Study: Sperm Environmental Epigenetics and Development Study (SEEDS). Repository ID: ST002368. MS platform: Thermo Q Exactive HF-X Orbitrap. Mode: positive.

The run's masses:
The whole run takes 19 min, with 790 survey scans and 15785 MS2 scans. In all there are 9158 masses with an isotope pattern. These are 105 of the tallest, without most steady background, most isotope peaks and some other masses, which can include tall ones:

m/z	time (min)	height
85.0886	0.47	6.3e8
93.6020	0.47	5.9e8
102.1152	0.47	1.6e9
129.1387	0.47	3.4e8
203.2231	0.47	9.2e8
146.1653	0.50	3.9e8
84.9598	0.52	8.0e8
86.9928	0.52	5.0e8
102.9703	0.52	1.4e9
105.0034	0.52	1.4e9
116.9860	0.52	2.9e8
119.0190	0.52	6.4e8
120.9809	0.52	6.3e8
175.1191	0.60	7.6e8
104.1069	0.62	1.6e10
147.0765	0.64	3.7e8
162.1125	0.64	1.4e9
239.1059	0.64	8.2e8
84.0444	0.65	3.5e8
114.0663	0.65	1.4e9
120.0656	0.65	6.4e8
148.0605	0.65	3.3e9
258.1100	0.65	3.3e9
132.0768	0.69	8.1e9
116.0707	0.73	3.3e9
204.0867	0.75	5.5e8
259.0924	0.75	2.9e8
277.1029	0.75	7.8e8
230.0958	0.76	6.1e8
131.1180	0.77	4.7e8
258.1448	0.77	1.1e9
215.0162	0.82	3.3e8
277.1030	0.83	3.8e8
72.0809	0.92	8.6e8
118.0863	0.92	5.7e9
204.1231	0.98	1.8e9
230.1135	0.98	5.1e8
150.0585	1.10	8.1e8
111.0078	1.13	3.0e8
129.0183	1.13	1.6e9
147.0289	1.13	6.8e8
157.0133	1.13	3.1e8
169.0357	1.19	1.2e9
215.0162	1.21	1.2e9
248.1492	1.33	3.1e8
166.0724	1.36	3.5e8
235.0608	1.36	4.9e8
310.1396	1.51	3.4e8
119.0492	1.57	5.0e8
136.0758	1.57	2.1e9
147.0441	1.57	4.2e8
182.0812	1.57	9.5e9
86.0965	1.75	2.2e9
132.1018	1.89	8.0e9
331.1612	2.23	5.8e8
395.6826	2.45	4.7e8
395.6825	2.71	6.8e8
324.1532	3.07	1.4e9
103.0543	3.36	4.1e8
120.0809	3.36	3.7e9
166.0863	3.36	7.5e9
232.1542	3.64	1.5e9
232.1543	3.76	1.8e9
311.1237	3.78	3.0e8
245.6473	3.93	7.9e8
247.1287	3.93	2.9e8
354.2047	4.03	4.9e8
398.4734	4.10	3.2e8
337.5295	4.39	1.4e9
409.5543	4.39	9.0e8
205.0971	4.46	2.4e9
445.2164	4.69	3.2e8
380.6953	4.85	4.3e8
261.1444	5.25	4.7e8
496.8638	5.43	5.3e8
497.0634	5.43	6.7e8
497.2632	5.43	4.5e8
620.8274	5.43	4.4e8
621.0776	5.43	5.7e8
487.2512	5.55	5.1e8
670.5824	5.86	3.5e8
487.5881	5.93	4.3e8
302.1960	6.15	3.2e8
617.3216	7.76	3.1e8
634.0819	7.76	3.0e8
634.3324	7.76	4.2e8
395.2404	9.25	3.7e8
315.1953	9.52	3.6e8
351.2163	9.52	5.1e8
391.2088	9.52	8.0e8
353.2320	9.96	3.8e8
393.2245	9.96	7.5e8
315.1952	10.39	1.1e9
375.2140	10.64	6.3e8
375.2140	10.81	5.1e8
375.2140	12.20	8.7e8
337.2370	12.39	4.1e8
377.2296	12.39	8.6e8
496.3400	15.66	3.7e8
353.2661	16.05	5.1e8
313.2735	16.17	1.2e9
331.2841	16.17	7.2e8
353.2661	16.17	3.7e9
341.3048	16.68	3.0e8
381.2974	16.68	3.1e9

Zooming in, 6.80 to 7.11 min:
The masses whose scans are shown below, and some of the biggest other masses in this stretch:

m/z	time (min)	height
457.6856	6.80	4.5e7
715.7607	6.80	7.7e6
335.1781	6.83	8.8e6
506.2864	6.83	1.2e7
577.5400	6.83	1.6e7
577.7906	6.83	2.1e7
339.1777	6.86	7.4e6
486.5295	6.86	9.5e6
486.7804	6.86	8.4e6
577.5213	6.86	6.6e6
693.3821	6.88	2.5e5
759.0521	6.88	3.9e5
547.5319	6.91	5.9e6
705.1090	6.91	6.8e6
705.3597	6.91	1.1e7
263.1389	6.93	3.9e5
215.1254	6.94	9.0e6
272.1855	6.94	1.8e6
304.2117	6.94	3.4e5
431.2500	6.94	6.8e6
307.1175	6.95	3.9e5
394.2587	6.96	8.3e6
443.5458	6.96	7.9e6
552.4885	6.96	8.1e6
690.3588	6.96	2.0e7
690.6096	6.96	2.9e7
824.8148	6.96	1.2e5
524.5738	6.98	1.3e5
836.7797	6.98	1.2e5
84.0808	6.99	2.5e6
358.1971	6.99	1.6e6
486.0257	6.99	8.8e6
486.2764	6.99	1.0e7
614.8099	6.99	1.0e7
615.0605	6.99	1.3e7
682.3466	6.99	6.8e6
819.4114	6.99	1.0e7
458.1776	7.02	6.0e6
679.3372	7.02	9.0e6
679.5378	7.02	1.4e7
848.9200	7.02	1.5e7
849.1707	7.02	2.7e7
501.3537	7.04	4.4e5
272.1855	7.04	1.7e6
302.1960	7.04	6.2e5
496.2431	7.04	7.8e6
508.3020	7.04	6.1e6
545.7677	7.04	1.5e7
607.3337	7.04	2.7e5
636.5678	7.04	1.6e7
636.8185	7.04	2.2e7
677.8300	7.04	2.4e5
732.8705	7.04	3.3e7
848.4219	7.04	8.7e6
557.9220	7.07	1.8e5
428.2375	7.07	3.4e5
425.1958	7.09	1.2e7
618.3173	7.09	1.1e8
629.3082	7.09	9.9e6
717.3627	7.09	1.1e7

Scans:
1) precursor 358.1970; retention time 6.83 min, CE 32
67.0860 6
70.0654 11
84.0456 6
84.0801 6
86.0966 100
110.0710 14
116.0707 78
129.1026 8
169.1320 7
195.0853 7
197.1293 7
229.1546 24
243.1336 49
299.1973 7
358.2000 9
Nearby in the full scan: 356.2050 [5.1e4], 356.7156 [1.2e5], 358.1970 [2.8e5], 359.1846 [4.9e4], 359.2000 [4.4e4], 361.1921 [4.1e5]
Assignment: Likely formula C16H27N3O6 ([M+H]+, ion C16H28N3O6+). Class: Carboxylic acids and derivatives.
Peaks: 70.0654 = C4H8N+ | 84.0801 = C5H10N+ | 86.0966 = C5H12N+ | 110.0710 = C5H8N3+ | 116.0707 = C5H10NO2+ | 129.1026 = C6H13N2O+ | 197.1293 = C10H17N2O2+ | 229.1546 = C11H21N2O3+ | 243.1336 = C11H19N2O4+ | 299.1973 = C15H27N2O4+ (CHNO2 lost) | 358.2000 = precursor
Structure candidates for C16H27N3O6 [M+H]+, most likely first: CCC(C)C(NC(=O)C(CO)NC(C)=O)C(=O)N1CCCC1C(=O)O (in silico): 0.12 | other: 0.88

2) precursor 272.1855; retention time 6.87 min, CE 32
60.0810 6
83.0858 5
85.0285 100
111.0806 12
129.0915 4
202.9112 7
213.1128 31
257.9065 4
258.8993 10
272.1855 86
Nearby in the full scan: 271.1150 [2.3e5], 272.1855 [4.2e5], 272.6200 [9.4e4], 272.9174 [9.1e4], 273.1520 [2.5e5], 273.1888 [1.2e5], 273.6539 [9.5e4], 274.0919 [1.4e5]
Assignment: Level 3: CAR 7:1 | C14H25NO4 | [M+H]+.
Peaks: 60.0810 = C3H10N+ | 83.0858 = C6H11+ | 85.0285 = C4H5O2+ | 111.0806 = C7H11O+ | 213.1128 = C11H17O4+ (C3H9N lost) | 272.1855 = precursor

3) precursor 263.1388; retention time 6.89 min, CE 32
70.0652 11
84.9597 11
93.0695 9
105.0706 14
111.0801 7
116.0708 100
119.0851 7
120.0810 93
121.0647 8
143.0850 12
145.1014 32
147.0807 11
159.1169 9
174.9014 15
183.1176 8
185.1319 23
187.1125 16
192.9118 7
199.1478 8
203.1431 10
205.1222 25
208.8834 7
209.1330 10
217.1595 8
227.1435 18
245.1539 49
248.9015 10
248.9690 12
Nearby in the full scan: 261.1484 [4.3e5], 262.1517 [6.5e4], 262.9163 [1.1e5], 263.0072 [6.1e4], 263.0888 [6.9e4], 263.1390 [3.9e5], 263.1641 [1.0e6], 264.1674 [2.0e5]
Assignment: Ion formula C14H19N2O3+; adduct and structure open. This ion alone may not settle the call.
Peaks: 70.0652 = C4H8N+ | 93.0695 = C7H9+ | 105.0706 = C8H9+ | 111.0801 = C7H11O+ | 116.0708 = C5H10NO2+ | 119.0851 = C9H11+ | 120.0810 = C8H10N+ | 121.0647 = C8H9O+ | 143.0850 = C11H11+ | 145.1014 = C11H13+ | 147.0807 = C10H11O+ | 159.1169 = C12H15+ | 187.1125 = C13H15O+ (CH4N2O2 lost) | 205.1222 = C13H17O2+ (CH2N2O lost)

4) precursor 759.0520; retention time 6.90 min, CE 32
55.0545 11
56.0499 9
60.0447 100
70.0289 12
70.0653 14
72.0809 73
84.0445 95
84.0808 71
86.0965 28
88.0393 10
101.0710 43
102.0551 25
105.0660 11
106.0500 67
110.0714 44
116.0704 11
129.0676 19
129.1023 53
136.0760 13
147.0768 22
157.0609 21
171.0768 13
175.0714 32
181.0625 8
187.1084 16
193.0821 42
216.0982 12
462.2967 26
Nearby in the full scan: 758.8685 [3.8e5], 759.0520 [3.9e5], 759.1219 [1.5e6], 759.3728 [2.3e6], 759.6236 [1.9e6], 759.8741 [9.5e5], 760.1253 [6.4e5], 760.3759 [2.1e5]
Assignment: Fragments with one fitting formula: 171.0768 C7H11N2O3+, 157.0609 C6H9N2O3+, 147.0768 C5H11N2O3+, 136.0760 C8H10NO+, 129.1023 C6H13N2O+, 116.0704 C5H10NO2+, 110.0714 C5H8N3+, 106.0500 C3H8NO3+, 105.0660 C3H9N2O2+, 102.0551 C4H8NO2+, 101.0710 C4H9N2O+, 88.0393 C3H6NO2+, 86.0965 C5H12N+, 84.0808 C5H10N+, 84.0445 C4H6NO+, 72.0809 C4H10N+, 70.0653 C4H8N+, 70.0289 C3H4NO+, 60.0447 C2H6NO+, 56.0499 C3H6N+, 55.0545 C4H7+. Formula: undetermined. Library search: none. The spectrum may be mixed.

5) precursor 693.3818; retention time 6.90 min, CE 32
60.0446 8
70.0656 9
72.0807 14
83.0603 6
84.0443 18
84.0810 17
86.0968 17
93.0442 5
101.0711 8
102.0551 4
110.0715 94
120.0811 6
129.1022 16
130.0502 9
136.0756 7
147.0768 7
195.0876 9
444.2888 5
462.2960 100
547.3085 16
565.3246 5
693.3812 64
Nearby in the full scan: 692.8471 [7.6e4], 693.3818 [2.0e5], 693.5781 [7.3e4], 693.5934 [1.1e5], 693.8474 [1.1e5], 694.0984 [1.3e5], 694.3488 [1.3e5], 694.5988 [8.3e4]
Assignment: Fragments with one fitting formula: 147.0768 C5H11N2O3+, 136.0756 C8H10NO+, 130.0502 C5H8NO3+, 129.1022 C6H13N2O+, 120.0811 C8H10N+, 110.0715 C5H8N3+, 101.0711 C4H9N2O+, 86.0968 C5H12N+, 84.0810 C5H10N+, 84.0443 C4H6NO+, 83.0603 C4H7N2+, 72.0807 C4H10N+, 70.0656 C4H8N+, 60.0446 C2H6NO+. Formula: undetermined. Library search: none. The spectrum may be mixed.

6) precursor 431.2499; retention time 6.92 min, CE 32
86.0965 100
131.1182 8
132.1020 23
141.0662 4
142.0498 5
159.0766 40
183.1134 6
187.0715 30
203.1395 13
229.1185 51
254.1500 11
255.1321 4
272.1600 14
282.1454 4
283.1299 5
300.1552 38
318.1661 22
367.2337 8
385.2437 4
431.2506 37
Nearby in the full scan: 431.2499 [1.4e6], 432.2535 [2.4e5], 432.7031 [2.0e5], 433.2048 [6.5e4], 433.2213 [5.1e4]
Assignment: Likely formula C19H34N4O7 ([M+H]+, ion C19H35N4O7+).
Peaks: 86.0965 = C5H12N+ | 131.1182 = C6H15N2O+ | 132.1020 = C6H14NO2+ | 141.0662 = C6H9N2O2+ | 142.0498 = C6H8NO3+ | 159.0766 = C6H11N2O3+ | 183.1134 = C9H15N2O2+ | 187.0715 = C7H11N2O4+ | 203.1395 = C9H19N2O3+ | 229.1185 = C10H17N2O4+ | 254.1500 = C12H20N3O3+ | 272.1600 = C12H22N3O4+ | 283.1299 = C13H19N2O5+ | 300.1552 = C13H22N3O5+ | 318.1661 = C13H24N3O6+ | 367.2337 = C18H31N4O4+ (CH2O2 + H2O lost) | 431.2506 = precursor

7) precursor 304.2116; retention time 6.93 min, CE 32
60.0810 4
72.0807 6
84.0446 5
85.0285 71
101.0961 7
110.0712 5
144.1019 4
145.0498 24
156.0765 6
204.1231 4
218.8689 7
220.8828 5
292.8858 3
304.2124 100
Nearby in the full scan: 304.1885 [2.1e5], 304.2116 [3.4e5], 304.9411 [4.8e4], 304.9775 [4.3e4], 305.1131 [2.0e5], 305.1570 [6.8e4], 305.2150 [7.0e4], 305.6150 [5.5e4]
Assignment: Fragments are those of a acylcarnitine. Mass fits CAR 8:0;O, C15H29NO5, as [M+H]+.
Peaks: 60.0810 = C3H10N+ | 72.0807 = C4H10N+ | 84.0446 = C4H6NO+ | 85.0285 = C4H5O2+ | 101.0961 = C6H13O+ | 144.1019 = C7H14NO2+ | 145.0498 = C6H9O4+ | 204.1231 = C9H18NO4+ | 304.2124 = precursor

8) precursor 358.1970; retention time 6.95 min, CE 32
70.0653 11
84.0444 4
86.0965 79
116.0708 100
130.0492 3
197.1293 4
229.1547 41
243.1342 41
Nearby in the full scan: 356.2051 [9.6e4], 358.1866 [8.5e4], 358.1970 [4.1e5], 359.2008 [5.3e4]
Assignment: Likely formula C16H27N3O6 ([M+H]+, ion C16H28N3O6+). Class: Carboxylic acids and derivatives.
Peaks: 70.0653 = C4H8N+ | 86.0965 = C5H12N+ | 116.0708 = C5H10NO2+ | 229.1547 = C11H21N2O3+ | 243.1342 = C11H19N2O4+
Structure candidates for C16H27N3O6 [M+H]+, most likely first: CCC(C)C(NC(=O)C(CO)NC(C)=O)C(=O)N1CCCC1C(=O)O (in silico): 0.12 | other: 0.88

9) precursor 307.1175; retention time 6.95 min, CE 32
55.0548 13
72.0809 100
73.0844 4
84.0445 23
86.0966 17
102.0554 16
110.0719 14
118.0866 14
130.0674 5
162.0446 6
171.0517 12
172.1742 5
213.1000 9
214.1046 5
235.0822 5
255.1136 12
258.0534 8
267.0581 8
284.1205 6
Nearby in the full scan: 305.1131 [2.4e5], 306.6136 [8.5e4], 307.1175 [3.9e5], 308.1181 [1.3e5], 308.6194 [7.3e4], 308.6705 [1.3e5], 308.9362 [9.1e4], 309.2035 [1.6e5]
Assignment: Fragments with one fitting formula: 118.0866 C5H12NO2+, 102.0554 C4H8NO2+, 86.0966 C5H12N+, 84.0445 C4H6NO+, 72.0809 C4H10N+, 55.0548 C4H7+. Formula: undetermined. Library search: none.

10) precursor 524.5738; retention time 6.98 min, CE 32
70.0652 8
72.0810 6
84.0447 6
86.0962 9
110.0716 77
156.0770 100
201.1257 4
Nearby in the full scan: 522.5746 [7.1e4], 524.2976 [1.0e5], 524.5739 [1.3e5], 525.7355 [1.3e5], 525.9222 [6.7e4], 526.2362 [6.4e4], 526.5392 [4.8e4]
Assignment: Fragments with one fitting formula: 156.0770 C6H10N3O2+, 110.0716 C5H8N3+, 86.0962 C5H12N+, 84.0447 C4H6NO+, 72.0810 C4H10N+, 70.0652 C4H8N+. Formula: undetermined. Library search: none. The spectrum may be mixed.

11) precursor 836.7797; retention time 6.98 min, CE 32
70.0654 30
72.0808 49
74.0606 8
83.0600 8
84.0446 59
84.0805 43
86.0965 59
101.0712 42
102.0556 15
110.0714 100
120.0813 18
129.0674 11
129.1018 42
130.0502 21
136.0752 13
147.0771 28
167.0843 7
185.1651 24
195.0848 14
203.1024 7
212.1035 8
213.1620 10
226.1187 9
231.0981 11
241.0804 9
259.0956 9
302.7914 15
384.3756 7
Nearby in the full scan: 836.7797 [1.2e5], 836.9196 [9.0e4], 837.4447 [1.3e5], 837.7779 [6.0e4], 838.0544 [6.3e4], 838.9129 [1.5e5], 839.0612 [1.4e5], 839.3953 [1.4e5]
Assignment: Fragments with one fitting formula: 147.0771 C5H11N2O3+, 130.0502 C5H8NO3+, 120.0813 C8H10N+, 110.0714 C5H8N3+, 102.0556 C4H8NO2+, 101.0712 C4H9N2O+, 86.0965 C5H12N+, 84.0805 C5H10N+, 84.0446 C4H6NO+, 83.0600 C4H7N2+, 74.0606 C3H8NO+, 72.0808 C4H10N+, 70.0654 C4H8N+. Formula: undetermined. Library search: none. The spectrum may be mixed.

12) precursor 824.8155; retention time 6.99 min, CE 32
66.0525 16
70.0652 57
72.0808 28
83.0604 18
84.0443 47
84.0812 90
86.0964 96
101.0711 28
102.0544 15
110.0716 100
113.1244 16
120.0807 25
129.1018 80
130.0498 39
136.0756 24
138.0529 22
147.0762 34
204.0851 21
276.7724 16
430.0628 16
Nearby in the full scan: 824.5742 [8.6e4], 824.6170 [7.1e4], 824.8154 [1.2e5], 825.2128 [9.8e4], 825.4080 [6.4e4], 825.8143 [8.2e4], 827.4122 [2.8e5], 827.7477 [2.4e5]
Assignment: Fragments with one fitting formula: 147.0762 C5H11N2O3+, 136.0756 C8H10NO+, 130.0498 C5H8NO3+, 120.0807 C8H10N+, 110.0716 C5H8N3+, 101.0711 C4H9N2O+, 86.0964 C5H12N+, 84.0812 C5H10N+, 84.0443 C4H6NO+, 83.0604 C4H7N2+, 72.0808 C4H10N+, 70.0652 C4H8N+. Formula: undetermined. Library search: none. The spectrum may be mixed.

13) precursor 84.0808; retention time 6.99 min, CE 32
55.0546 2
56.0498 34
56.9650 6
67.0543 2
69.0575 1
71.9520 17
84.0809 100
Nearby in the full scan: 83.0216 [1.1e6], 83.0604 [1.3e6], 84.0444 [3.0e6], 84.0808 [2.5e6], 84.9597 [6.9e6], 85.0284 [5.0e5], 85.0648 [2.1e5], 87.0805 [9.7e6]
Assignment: Ion formula C5H10N+; adduct and structure open.
Peaks: 55.0546 = C4H7+ (CH3N lost) | 56.0498 = C3H6N+ (C2H4 lost) | 67.0543 = C5H7+ (NH3 lost) | 84.0809 = precursor
Structure candidates, most likely first: Prolinol, OCC1CCCN1 as [M+H-H2O]+: 0.19 | piperidin-3-ol, OC1CCCNC1 as [M+H-H2O]+: 0.10 | Tetrahydropyridine, C1=CNCCC1 as [M+H]+: 0.05 | other: 0.66

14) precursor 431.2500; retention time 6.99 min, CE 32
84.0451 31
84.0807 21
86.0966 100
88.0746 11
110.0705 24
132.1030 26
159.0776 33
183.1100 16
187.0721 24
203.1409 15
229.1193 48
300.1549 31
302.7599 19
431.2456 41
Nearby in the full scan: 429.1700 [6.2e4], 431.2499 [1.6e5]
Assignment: Likely formula C19H34N4O7 ([M+H]+, ion C19H35N4O7+).
Peaks: 84.0451 = C4H6NO+ | 84.0807 = C5H10N+ | 86.0966 = C5H12N+ | 110.0705 = C5H8N3+ | 132.1030 = C6H14NO2+ | 187.0721 = C7H11N2O4+ | 229.1193 = C10H17N2O4+ | 300.1549 = C13H22N3O5+ | 431.2456 = precursor

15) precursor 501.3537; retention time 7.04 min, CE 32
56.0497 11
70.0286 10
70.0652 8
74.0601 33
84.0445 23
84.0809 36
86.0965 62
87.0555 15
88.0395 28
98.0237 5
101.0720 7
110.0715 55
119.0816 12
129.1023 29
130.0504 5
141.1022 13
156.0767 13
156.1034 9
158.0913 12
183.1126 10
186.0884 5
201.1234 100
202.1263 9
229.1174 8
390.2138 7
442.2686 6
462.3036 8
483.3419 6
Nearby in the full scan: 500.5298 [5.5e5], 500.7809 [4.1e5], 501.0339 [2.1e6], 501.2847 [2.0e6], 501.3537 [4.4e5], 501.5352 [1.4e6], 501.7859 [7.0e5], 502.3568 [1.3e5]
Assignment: Tentative composition C26H49N2O7+. The spectrum may be mixed.
Peaks: 56.0497 = C3H6N+ | 70.0286 = C3H4NO+ | 70.0652 = C4H8N+ | 74.0601 = C3H8NO+ | 84.0445 = C4H6NO+ | 84.0809 = C5H10N+ | 86.0965 = C5H12N+ | 87.0555 = C3H7N2O+ | 88.0395 = C3H6NO2+ | 98.0237 = C4H4NO2+ | 101.0720 = C4H9N2O+ | 119.0816 = C4H11N2O2+ | 129.1023 = C6H13N2O+ | 130.0504 = C5H8NO3+ | 141.1022 = C7H13N2O+ | 183.1126 = C9H15N2O2+ | 201.1234 = C9H17N2O3+ | 483.3419 = C26H47N2O6+ (H2O lost)

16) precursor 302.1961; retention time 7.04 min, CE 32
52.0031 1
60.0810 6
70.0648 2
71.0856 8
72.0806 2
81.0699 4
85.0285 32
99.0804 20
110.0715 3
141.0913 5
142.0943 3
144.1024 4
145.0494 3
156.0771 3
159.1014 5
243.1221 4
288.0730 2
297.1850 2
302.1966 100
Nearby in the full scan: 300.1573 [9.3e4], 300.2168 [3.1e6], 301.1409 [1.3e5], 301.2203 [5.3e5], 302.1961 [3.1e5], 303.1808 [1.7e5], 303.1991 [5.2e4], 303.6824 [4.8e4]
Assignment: [M+H]+ of CAR 8:1;O, C15H27NO5 (rule-based lipid annotation).
Peaks: 60.0810 = C3H10N+ | 70.0648 = C4H8N+ | 71.0856 = C5H11+ | 72.0806 = C4H10N+ | 81.0699 = C6H9+ | 85.0285 = C4H5O2+ | 99.0804 = C6H11O+ | 141.0913 = C8H13O2+ | 144.1024 = C7H14NO2+ | 145.0494 = C6H9O4+ | 159.1014 = C8H15O3+ | 243.1221 = C12H19O5+ (C3H9N lost) | 302.1966 = precursor

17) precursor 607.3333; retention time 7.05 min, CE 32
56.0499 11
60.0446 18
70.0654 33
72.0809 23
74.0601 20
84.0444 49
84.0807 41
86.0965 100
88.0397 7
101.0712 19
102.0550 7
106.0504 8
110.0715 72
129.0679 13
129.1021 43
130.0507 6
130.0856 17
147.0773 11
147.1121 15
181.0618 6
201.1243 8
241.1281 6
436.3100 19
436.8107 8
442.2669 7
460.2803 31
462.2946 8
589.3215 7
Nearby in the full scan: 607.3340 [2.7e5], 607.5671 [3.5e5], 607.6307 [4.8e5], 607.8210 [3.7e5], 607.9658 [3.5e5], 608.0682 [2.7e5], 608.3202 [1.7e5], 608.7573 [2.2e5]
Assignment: Fragments with one fitting formula: 129.1021 C6H13N2O+, 110.0715 C5H8N3+, 106.0504 C3H8NO3+, 102.0550 C4H8NO2+, 101.0712 C4H9N2O+, 88.0397 C3H6NO2+, 86.0965 C5H12N+, 84.0807 C5H10N+, 84.0444 C4H6NO+, 74.0601 C3H8NO+, 72.0809 C4H10N+, 70.0654 C4H8N+, 60.0446 C2H6NO+, 56.0499 C3H6N+. Tentative formulas, best first: C30H47N4O9+ 0.28. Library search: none. The spectrum may be mixed.

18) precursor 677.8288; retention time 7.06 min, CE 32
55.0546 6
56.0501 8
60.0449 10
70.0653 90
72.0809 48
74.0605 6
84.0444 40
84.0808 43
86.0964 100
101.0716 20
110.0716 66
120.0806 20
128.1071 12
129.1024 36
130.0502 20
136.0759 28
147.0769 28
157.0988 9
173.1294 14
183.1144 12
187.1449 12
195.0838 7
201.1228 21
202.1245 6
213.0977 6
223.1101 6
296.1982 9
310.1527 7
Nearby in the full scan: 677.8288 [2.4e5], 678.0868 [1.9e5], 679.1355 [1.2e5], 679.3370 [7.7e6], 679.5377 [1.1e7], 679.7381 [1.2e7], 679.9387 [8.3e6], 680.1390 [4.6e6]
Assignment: Fragments with one fitting formula: 147.0769 C5H11N2O3+, 136.0759 C8H10NO+, 130.0502 C5H8NO3+, 129.1024 C6H13N2O+, 128.1071 C7H14NO+, 120.0806 C8H10N+, 110.0716 C5H8N3+, 101.0716 C4H9N2O+, 86.0964 C5H12N+, 84.0808 C5H10N+, 84.0444 C4H6NO+, 74.0605 C3H8NO+, 72.0809 C4H10N+, 70.0653 C4H8N+, 60.0449 C2H6NO+, 56.0501 C3H6N+, 55.0546 C4H7+. Formula: undetermined. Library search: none. The spectrum may be mixed.

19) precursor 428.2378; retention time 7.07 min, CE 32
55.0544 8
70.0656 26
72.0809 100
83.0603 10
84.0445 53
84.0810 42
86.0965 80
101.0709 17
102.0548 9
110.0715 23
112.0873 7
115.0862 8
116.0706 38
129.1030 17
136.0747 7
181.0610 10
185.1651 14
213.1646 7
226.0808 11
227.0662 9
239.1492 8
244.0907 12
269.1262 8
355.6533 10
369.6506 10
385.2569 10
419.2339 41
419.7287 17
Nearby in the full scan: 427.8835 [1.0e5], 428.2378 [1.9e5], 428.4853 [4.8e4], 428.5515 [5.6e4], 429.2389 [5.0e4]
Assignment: Fragments with one fitting formula: 116.0706 C5H10NO2+, 115.0862 C5H11N2O+, 112.0873 C5H10N3+, 110.0715 C5H8N3+, 102.0548 C4H8NO2+, 101.0709 C4H9N2O+, 86.0965 C5H12N+, 84.0810 C5H10N+, 84.0445 C4H6NO+, 83.0603 C4H7N2+, 72.0809 C4H10N+, 70.0656 C4H8N+, 55.0544 C4H7+. Formula: undetermined. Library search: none. The spectrum may be mixed.

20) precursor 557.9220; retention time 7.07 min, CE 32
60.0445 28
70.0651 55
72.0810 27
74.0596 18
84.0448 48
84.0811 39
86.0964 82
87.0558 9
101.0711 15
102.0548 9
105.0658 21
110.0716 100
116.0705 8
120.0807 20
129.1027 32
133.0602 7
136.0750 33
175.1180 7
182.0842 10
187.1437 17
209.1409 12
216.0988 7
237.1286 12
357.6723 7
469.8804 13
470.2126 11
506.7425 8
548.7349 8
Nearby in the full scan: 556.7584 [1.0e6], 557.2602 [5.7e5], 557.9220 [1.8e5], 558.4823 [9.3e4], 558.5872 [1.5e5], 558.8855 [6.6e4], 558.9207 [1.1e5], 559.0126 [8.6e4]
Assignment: Fragments with one fitting formula: 129.1027 C6H13N2O+, 120.0807 C8H10N+, 116.0705 C5H10NO2+, 110.0716 C5H8N3+, 105.0658 C3H9N2O2+, 102.0548 C4H8NO2+, 101.0711 C4H9N2O+, 87.0558 C3H7N2O+, 86.0964 C5H12N+, 84.0811 C5H10N+, 84.0448 C4H6NO+, 74.0596 C3H8NO+, 72.0810 C4H10N+, 70.0651 C4H8N+, 60.0445 C2H6NO+. Formula: undetermined. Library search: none. The spectrum may be mixed.

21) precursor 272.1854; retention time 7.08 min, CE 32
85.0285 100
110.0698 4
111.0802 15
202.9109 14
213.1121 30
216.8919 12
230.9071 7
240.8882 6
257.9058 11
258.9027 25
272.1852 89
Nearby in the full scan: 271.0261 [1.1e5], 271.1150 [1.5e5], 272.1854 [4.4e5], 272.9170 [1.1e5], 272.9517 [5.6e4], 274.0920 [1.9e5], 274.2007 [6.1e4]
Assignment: Ion formula C14H26NO4+; adduct and structure open. Class: Fatty Acyls.
Peaks: 85.0285 = C4H5O2+ | 111.0802 = C7H11O+ | 213.1121 = C11H17O4+ (C3H9N lost) | 272.1852 = precursor

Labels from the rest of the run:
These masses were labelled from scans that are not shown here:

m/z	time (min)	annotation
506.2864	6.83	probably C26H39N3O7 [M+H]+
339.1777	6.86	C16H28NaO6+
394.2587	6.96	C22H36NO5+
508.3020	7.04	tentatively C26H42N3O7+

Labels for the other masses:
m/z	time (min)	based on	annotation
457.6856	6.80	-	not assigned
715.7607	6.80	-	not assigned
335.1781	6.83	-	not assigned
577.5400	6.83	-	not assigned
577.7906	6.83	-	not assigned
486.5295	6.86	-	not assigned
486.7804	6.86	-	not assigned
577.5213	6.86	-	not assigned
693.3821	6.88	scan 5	not assigned
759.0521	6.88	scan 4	not assigned
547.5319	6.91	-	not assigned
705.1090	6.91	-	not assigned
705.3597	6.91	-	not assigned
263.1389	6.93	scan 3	probably C14H19N2O3+
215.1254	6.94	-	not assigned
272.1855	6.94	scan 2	CAR 7:1, C14H25NO4 [M+H]+
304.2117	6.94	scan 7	CAR 8:0;O, C15H29NO5 [M+H]+
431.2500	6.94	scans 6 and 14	probably C19H34N4O7 [M+H]+
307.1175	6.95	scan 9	not assigned
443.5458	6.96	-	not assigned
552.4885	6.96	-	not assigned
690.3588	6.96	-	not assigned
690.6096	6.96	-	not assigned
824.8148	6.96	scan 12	not assigned
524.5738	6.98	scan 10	not assigned
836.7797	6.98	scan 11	not assigned
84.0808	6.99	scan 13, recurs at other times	C5H10N+ (perhaps background, or a peak's tail)
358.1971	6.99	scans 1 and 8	probably C16H27N3O6 [M+H]+
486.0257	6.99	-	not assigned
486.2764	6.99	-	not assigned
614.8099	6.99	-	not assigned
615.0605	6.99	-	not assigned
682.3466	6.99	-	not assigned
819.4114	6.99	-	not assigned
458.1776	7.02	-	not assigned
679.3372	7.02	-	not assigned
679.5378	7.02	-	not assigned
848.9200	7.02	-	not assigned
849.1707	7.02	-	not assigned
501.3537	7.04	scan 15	tentatively C26H49N2O7+ (the spectrum may be mixed)
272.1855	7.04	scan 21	C14H26NO4+
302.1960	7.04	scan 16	CAR 8:1;O, C15H27NO5 [M+H]+
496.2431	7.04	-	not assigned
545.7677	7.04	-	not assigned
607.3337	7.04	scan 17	not assigned
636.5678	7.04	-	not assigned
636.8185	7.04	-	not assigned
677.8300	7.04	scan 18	not assigned
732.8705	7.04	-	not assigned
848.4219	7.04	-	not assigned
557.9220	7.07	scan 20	not assigned
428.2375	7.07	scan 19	not assigned
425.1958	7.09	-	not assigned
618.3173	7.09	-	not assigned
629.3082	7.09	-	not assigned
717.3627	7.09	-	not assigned